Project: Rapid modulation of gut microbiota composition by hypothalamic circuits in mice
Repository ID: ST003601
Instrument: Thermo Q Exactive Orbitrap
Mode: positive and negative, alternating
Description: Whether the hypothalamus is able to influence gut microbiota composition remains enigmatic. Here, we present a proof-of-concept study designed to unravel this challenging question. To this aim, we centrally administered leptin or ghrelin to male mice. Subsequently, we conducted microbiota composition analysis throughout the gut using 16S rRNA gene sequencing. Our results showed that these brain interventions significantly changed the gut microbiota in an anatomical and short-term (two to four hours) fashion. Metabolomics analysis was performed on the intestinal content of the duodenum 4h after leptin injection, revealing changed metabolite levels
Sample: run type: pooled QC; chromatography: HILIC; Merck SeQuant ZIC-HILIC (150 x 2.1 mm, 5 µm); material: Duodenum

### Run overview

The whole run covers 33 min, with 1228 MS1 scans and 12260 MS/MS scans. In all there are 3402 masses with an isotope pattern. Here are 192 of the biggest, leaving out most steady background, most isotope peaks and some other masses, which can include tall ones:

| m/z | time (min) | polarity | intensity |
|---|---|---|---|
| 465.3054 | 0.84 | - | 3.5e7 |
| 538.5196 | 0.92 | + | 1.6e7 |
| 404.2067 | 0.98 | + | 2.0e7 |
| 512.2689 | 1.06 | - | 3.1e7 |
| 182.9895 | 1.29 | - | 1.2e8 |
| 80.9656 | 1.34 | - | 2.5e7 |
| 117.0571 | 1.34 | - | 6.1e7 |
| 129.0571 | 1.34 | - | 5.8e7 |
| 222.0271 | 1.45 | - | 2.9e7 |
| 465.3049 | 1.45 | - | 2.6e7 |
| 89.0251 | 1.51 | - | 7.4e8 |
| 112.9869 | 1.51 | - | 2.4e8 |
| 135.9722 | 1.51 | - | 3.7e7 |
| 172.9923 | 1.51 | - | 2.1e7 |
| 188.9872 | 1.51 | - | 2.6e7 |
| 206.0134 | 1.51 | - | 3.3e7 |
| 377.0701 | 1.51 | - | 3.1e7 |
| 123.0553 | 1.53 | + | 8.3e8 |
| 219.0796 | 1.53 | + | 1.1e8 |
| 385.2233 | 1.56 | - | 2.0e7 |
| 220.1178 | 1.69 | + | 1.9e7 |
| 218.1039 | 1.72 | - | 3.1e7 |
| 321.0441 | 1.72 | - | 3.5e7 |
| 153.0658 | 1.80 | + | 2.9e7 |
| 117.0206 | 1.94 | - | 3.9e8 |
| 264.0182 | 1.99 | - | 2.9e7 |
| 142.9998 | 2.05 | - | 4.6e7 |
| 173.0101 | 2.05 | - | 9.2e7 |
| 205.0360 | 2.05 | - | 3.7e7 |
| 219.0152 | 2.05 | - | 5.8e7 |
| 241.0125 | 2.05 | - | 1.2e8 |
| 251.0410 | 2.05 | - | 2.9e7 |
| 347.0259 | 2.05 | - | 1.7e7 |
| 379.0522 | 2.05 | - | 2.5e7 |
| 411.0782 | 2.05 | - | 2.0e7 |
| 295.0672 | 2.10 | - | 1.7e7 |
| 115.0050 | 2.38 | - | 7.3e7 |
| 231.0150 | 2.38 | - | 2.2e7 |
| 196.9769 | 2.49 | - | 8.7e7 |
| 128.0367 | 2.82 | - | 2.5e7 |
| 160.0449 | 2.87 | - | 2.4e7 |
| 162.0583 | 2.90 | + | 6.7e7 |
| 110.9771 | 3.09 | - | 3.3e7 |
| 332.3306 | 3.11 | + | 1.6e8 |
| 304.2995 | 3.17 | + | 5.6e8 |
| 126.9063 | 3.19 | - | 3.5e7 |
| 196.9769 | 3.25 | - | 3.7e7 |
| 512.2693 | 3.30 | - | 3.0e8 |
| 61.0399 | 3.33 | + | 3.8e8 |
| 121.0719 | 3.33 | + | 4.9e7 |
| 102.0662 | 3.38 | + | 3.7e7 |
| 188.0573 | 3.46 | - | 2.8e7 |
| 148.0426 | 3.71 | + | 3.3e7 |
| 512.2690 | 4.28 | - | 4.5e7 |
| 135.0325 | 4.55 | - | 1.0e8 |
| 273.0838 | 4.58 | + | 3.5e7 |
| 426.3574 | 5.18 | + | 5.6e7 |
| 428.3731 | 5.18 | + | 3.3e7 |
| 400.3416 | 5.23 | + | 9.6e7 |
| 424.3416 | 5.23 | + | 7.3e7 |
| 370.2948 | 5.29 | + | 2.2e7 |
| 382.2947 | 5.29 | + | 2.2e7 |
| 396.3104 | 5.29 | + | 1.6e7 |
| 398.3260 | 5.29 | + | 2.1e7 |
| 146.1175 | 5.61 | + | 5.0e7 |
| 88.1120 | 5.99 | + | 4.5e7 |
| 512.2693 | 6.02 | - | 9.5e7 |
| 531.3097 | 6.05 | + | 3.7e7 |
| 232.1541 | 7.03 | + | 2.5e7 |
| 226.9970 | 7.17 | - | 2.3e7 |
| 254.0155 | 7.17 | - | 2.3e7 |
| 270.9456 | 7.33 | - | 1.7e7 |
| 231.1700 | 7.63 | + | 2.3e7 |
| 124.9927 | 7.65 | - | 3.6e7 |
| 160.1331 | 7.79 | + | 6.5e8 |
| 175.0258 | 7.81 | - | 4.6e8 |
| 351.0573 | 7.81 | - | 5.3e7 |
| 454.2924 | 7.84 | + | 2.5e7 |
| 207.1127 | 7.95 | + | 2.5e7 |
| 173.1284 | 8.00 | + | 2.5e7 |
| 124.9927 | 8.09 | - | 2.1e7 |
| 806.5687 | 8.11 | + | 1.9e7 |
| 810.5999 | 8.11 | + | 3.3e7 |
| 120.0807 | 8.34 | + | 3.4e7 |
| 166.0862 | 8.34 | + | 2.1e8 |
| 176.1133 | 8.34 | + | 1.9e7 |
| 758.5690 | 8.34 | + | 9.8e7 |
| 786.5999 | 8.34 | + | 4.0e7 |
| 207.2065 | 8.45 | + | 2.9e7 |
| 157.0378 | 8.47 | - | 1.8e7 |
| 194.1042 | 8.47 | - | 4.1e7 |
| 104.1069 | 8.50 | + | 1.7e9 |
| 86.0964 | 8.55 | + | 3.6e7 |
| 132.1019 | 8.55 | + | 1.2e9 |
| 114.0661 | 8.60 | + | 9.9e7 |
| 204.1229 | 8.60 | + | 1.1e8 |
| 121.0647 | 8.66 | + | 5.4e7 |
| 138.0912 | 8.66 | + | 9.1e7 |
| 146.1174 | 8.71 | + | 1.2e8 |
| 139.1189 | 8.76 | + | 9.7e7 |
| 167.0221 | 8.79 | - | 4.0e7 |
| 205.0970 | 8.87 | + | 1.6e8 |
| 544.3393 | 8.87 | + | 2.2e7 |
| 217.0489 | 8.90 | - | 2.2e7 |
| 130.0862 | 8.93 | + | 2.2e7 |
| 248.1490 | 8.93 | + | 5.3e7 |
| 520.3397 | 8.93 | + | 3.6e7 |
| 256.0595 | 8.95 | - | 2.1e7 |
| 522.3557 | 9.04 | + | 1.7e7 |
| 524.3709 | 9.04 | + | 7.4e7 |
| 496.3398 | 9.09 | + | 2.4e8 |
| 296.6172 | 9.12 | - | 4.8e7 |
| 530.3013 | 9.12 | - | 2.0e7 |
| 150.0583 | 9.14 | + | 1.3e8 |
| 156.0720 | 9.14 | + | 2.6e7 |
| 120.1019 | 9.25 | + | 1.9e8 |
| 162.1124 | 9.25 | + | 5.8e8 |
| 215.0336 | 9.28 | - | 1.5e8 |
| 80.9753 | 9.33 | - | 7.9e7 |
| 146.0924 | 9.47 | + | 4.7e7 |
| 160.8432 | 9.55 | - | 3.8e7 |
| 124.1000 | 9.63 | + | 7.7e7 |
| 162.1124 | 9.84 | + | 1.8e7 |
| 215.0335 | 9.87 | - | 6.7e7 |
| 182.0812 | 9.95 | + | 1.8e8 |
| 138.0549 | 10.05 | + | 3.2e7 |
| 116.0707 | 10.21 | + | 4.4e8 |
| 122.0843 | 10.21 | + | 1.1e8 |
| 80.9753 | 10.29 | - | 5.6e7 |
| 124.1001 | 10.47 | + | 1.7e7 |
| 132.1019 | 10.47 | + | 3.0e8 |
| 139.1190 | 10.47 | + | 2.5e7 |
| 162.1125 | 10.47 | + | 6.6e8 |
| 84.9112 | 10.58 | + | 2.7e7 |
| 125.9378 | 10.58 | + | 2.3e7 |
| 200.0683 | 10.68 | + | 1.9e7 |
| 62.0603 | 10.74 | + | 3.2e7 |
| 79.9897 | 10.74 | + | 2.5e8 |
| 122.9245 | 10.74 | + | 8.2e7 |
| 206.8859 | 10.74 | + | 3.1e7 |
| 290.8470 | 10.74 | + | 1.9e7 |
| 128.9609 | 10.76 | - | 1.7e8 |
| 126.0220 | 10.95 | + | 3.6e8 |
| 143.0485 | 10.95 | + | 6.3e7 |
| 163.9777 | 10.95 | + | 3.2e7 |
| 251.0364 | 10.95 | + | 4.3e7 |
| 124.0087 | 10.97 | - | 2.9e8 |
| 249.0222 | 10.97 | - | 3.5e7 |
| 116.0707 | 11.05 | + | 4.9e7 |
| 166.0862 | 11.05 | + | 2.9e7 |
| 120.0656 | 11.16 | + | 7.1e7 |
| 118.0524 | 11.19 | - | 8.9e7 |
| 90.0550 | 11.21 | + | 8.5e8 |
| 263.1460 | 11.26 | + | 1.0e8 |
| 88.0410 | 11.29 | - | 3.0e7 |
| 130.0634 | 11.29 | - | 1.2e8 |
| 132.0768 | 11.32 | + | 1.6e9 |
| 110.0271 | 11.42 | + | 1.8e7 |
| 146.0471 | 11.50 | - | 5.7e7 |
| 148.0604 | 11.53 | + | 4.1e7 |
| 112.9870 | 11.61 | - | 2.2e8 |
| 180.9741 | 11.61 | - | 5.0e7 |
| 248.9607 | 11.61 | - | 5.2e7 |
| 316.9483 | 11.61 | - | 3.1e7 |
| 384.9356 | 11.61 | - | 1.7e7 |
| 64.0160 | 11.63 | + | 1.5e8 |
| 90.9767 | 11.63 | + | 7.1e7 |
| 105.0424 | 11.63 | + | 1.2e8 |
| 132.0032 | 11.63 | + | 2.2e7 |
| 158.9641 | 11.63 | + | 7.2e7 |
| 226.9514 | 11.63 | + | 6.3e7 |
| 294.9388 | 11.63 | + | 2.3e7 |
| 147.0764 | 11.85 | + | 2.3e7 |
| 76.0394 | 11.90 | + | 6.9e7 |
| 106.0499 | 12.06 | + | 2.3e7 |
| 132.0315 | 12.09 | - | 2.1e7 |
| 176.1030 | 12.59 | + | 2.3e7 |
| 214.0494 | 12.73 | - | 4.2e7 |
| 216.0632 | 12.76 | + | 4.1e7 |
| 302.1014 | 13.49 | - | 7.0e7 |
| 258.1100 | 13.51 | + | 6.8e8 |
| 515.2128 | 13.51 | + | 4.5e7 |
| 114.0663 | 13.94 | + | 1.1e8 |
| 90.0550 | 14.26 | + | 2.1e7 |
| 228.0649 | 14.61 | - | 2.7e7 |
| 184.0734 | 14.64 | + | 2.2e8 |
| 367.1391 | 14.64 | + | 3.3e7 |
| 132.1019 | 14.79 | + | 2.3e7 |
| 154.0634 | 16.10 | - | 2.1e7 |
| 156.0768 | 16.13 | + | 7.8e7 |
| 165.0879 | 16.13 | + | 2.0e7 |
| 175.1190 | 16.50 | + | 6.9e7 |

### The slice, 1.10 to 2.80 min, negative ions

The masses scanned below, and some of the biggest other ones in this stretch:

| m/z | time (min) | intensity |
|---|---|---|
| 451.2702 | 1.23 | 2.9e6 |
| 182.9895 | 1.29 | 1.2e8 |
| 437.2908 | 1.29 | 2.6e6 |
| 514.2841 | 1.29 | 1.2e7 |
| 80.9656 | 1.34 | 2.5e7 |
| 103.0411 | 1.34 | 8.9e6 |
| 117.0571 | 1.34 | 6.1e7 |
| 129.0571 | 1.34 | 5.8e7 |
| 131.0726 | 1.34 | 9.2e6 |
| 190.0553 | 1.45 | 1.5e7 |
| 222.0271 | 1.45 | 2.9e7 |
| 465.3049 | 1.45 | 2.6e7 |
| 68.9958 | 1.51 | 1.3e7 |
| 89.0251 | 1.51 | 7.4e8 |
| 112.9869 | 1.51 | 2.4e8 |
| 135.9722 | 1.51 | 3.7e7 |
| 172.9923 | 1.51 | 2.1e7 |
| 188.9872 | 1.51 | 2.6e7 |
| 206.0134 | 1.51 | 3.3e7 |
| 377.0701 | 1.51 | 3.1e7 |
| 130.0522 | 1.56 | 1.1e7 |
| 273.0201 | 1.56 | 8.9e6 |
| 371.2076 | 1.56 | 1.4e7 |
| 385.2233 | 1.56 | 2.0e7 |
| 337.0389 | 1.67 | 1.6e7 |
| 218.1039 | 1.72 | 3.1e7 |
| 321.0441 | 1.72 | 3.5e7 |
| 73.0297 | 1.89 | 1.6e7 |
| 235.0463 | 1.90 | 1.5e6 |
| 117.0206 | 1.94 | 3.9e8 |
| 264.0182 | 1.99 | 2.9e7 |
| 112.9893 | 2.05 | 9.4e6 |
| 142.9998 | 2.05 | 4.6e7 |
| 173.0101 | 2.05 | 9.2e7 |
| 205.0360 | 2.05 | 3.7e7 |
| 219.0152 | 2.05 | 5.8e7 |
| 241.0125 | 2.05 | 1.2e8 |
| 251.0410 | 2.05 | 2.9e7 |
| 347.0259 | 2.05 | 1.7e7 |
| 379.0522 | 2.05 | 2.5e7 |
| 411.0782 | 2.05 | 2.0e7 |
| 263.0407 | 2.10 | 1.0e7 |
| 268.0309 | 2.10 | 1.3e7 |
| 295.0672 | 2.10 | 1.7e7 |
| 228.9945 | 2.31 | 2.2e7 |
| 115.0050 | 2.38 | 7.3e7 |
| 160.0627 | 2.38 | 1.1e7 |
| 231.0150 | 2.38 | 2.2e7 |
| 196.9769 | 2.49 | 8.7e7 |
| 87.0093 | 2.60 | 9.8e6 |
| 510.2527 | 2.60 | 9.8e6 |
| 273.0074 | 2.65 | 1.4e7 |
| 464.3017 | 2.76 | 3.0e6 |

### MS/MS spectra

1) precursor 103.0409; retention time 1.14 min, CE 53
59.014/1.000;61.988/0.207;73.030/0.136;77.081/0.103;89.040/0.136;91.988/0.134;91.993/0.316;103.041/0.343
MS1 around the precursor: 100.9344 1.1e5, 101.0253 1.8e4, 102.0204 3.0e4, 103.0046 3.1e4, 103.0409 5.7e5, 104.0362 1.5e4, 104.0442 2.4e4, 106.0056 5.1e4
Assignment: Losses from the precursor: CH2O to 73.030. Fragments with one fitting formula: 73.030 C3H5O2-, 59.014 C2H3O2-.

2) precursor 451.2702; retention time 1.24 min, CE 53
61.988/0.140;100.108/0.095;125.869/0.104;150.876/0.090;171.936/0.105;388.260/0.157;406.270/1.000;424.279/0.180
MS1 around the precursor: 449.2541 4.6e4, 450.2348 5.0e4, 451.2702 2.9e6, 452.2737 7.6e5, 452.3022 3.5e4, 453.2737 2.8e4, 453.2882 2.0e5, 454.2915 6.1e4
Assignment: Tentative composition C25H39O7-.

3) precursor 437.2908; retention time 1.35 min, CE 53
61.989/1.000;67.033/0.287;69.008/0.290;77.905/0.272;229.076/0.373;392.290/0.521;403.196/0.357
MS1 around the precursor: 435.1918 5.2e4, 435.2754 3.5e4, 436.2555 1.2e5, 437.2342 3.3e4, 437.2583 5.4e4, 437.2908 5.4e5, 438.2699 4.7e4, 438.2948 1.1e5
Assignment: The ion is C25H41O6-. A better scan would help confirm this. Some main peaks are unassigned, so the spectrum may be mixed.

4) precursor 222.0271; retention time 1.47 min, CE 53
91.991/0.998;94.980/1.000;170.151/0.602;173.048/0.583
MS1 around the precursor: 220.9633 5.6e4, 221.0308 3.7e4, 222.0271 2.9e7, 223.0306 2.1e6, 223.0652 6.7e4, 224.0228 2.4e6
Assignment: Ion C7H12NO3S2-, likely [M-H]- of C7H13NO3S2; structure open. Likely class: Carboxylic acids and derivatives. A better scan would help confirm this.
Structure candidates for C7H13NO3S2 [M-H]-, most likely first: 0.39 2-acetamido-3-(methylsulfanylmethylsulfanyl)propanoic acid, CSCSCC(NC(C)=O)C(=O)O; 0.03 CCSSCC(NC(C)=O)C(=O)O (in silico); 0.58 something else

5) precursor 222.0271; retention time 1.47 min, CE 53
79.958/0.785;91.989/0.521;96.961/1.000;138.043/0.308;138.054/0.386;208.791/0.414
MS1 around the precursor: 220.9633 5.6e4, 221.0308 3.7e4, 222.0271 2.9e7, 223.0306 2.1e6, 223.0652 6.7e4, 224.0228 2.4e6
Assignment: Reads as inorganic or metal-containing ion.

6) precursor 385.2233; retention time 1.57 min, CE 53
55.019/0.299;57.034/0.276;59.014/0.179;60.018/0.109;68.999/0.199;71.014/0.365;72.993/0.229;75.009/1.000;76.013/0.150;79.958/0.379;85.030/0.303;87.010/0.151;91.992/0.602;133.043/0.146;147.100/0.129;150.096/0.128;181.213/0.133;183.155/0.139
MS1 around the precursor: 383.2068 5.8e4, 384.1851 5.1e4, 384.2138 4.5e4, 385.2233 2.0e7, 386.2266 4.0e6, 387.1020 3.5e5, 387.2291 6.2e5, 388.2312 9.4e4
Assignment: Tentative composition C20H33O7-.

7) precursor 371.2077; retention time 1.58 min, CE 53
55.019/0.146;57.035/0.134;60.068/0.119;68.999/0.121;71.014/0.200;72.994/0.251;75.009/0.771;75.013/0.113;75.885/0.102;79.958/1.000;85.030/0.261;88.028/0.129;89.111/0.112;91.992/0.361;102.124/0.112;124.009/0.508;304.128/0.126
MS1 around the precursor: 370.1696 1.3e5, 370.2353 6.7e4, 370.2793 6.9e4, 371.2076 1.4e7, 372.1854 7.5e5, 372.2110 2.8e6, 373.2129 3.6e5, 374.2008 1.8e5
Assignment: Tentative composition C19H31O7-. A better scan would help confirm this. Some main peaks are unassigned, so the spectrum may be mixed.

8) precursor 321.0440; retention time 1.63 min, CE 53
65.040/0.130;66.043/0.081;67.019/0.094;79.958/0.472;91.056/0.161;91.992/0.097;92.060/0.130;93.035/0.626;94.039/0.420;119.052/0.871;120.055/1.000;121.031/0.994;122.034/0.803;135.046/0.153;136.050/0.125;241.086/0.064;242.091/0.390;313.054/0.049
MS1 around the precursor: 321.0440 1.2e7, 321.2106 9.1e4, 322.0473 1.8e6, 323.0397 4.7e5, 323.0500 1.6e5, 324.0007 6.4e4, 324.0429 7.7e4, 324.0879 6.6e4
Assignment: Ion C15H13O6S-, likely [M-H]- of C15H14O6S; structure open.

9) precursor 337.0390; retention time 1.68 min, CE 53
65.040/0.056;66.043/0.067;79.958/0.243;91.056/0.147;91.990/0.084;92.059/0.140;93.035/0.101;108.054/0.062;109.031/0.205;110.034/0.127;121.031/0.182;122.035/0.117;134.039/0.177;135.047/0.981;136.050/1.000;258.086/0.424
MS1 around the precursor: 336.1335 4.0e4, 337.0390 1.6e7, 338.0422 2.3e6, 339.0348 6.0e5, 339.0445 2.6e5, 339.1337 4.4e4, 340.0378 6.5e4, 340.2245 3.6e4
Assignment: The ion is C15H13O7S-. A better scan would help confirm this. Some main peaks are unassigned, so the spectrum may be mixed.

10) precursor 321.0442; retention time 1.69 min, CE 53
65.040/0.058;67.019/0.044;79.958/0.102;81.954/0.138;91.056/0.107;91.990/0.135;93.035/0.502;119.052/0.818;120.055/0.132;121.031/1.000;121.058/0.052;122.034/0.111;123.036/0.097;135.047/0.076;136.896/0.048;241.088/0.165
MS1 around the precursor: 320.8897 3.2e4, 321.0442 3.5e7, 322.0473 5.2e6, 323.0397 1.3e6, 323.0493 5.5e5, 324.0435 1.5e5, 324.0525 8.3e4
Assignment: Losses from the precursor: SO3 to 241.088. The ion is C15H13O6S-.

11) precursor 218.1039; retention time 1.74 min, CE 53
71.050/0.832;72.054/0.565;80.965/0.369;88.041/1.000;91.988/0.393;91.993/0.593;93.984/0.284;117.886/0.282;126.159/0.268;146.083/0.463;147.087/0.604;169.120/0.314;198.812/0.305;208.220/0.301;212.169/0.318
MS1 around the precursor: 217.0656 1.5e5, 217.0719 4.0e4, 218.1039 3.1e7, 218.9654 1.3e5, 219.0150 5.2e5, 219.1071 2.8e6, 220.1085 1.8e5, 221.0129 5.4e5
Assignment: Ion C9H16NO5-, likely [M-H]- of C9H17NO5; structure open. Some main peaks are unassigned, so the spectrum may be mixed.

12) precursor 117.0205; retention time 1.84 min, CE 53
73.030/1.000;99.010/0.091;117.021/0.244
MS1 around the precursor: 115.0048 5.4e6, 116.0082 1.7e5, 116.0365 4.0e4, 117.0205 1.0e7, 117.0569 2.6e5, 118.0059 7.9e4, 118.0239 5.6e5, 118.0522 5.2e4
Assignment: Reads as inorganic or metal-containing ion. A better scan would help confirm this.

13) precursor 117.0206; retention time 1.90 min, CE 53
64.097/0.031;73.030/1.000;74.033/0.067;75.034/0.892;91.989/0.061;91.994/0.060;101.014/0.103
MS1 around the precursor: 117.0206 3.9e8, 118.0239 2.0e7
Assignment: Losses from the precursor: CO2 to 73.030. Fragments with one fitting formula: 73.030 C3H5O2-.

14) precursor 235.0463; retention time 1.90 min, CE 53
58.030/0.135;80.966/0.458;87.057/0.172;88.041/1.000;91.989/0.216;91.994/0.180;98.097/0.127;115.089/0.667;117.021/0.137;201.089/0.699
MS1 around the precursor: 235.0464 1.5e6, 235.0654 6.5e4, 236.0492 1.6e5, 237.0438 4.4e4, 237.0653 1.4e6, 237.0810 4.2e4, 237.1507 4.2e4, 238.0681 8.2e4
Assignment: Tentative composition C8H11O8-. A better scan would help confirm this. Some main peaks are unassigned, so the spectrum may be mixed.

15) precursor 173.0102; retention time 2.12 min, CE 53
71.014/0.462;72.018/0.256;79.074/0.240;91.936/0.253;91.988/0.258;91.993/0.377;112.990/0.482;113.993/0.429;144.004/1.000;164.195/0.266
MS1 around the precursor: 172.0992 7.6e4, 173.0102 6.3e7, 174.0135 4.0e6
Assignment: Losses from the precursor: C2H4O2 to 112.990. Fragments with one fitting formula: 71.014 C3H3O2-.

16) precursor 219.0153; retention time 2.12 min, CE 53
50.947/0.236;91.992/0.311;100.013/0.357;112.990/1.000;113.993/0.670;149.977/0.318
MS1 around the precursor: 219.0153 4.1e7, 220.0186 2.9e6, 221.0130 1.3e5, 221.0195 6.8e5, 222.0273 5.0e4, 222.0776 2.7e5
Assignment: The ion is C7H7O8-. A better scan would help confirm this. Some main peaks are unassigned, so the spectrum may be mixed.

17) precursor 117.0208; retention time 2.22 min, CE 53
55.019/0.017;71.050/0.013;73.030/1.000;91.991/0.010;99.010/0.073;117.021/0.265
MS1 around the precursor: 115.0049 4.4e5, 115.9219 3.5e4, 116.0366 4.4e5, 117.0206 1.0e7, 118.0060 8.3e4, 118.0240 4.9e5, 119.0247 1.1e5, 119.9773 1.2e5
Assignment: Tentative composition C5HN4-. Another ion of the same compound would help confirm this.

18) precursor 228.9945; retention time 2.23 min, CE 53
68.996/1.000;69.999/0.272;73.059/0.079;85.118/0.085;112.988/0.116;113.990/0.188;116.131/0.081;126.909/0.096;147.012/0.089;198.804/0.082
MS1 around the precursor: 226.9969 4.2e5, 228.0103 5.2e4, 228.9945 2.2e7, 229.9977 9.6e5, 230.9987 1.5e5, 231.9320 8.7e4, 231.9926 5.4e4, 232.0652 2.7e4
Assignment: The ion is C4H3F6O4-. A better scan would help confirm this.

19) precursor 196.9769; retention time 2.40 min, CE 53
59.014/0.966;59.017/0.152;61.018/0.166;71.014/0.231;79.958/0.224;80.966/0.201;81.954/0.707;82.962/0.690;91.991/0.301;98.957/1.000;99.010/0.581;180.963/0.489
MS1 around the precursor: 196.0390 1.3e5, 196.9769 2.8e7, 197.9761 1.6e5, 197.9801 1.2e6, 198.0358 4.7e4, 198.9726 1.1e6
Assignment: Fragments with one fitting formula: 71.014 C3H3O2-, 59.014 C2H3O2-.

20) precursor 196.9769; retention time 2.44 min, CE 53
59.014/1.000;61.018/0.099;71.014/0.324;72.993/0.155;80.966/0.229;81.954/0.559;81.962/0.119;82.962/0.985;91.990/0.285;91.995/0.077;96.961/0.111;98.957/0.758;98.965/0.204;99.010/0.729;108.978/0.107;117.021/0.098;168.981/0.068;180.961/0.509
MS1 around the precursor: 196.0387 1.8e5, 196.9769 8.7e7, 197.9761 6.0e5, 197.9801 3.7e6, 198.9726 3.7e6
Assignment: Fragments with one fitting formula: 72.993 C2HO3-, 71.014 C3H3O2-, 59.014 C2H3O2-.

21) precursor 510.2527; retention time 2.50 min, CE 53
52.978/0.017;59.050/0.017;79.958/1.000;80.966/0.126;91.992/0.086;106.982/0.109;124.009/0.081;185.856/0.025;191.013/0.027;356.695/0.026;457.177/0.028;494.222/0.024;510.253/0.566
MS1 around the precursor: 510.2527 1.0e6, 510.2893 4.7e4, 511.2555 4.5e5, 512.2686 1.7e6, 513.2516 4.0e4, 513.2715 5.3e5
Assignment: Tentative composition C26H40NO7S-.

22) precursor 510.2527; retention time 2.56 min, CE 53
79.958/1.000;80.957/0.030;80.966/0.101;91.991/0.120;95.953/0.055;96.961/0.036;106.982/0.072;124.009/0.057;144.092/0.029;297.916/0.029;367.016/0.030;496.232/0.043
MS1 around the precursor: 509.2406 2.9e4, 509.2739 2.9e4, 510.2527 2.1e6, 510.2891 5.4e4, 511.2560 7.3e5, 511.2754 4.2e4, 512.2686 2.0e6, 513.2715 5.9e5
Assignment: Tentative composition C26H40NO7S-. Likely class: Steroids and steroid derivatives.

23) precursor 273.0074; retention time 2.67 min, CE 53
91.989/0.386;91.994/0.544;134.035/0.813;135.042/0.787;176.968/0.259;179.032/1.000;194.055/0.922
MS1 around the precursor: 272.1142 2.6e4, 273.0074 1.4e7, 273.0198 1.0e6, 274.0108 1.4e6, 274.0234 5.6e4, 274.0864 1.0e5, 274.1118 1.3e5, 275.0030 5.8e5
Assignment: Ion C10H9O7S-, likely [M-H]- of C10H10O7S; structure open. Some main peaks are unassigned, so the spectrum may be mixed.

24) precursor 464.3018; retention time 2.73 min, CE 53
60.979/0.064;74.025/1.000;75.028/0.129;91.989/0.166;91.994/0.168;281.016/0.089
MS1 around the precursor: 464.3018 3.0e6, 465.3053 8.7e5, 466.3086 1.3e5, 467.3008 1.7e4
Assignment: Ion C26H42NO6-, likely [M-H]- of C26H43NO6; structure open. A better scan would help confirm this.
Structure candidates for C26H43NO6 [M-H]-, most likely first: 0.11 glycohyocholic acid, CC(CCC(=O)NCC(=O)O)C1CCC2C3C(O)C(O)C4CC(O)CCC4(C)C3CCC12C; 0.06 glycocholic acid, CC(CCC(=O)NCC(=O)O)C1CCC2C3C(O)CC4CC(O)CCC4(C)C3CC(O)C12C; 0.05 CC(CCC(=O)NCC(=O)O)C1CCC2C3CC(O)C4CC(O)CCC4(C)C3CC(O)C12C; 0.05 CC(CCC(=O)NCC(=O)O)C1CCC2C3(O)CCC4CC(O)CCC4(C)C3CC(O)C12C; 0.73 something else

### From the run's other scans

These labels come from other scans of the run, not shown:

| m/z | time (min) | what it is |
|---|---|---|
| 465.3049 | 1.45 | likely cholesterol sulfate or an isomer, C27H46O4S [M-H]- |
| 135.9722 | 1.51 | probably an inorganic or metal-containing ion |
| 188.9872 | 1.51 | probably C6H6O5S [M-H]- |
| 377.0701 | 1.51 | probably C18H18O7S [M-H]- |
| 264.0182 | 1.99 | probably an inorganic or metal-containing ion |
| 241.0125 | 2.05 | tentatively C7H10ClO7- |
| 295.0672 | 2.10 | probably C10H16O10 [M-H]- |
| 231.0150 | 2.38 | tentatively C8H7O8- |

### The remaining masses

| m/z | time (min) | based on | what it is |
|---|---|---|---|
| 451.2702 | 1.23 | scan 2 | tentatively C25H39O7- |
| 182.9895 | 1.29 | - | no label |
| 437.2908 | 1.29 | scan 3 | probably C25H41O6- (the spectrum may be mixed) |
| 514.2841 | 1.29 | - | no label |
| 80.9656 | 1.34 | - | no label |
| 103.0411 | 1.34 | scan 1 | no label |
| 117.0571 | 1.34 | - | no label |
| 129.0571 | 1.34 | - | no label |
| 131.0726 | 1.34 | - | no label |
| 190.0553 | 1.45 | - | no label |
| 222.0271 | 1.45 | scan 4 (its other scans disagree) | probably C7H13NO3S2 [M-H]- |
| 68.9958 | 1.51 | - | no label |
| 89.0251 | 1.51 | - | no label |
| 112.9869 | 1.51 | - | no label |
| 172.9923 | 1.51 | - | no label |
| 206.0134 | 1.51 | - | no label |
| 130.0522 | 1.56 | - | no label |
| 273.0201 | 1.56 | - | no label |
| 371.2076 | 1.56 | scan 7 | tentatively C19H31O7- (the spectrum may be mixed) |
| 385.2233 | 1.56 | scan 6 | tentatively C20H33O7- |
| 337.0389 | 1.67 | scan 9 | probably C15H13O7S- (the spectrum may be mixed) |
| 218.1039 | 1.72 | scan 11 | probably C9H17NO5 [M-H]- (the spectrum may be mixed) |
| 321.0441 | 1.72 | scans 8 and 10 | probably C15H14O6S [M-H]- |
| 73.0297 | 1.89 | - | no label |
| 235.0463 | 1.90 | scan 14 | tentatively C8H11O8- (the spectrum may be mixed) |
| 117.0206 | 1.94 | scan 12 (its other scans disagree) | probably an inorganic or metal-containing ion |
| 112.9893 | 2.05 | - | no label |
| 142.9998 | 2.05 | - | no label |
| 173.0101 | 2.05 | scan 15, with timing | probably [M-H]- of the molecule that gives 219.0152 (C6H6O6) |
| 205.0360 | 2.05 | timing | probably [M-H]- of the molecule that gives 241.0125 (tentatively C7H10O7) |
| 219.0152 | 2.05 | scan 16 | probably C7H7O8- (the spectrum may be mixed), which with 173.0101 and 347.0259 fits [M+HCOO]- of C6H6O6 |
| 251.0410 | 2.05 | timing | probably [M+HCOO]- of the molecule that gives 241.0125 (tentatively C7H10O7) |
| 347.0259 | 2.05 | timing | probably [2M-H]- of the molecule that gives 219.0152 (C6H6O6) |
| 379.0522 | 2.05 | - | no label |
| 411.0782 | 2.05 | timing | probably [2M-H]- of the molecule that gives 241.0125 (tentatively C7H10O7) |
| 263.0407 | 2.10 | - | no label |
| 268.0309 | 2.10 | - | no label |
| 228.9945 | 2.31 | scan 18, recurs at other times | probably C4H3F6O4- (perhaps background, or a peak's tail) |
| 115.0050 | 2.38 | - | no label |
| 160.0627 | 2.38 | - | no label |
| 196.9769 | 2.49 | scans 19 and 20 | no label |
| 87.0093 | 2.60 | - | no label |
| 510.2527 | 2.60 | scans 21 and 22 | tentatively C26H40NO7S- |
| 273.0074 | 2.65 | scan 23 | probably C10H10O7S [M-H]- (the spectrum may be mixed) |
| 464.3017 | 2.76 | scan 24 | probably C26H43NO6 [M-H]- |

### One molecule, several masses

- At 2.05 min, 3 masses probably come from one molecule, C6H6O6: 219.0152 [M+HCOO]-, 173.0101 [M-H]- and 347.0259 [2M-H]-.
- At 2.05 min, 4 masses probably come from one molecule, C7H10O7: 241.0125 [M+Cl]-, 205.0360 [M-H]-, 251.0410 [M+HCOO]- and 411.0782 [2M-H]-.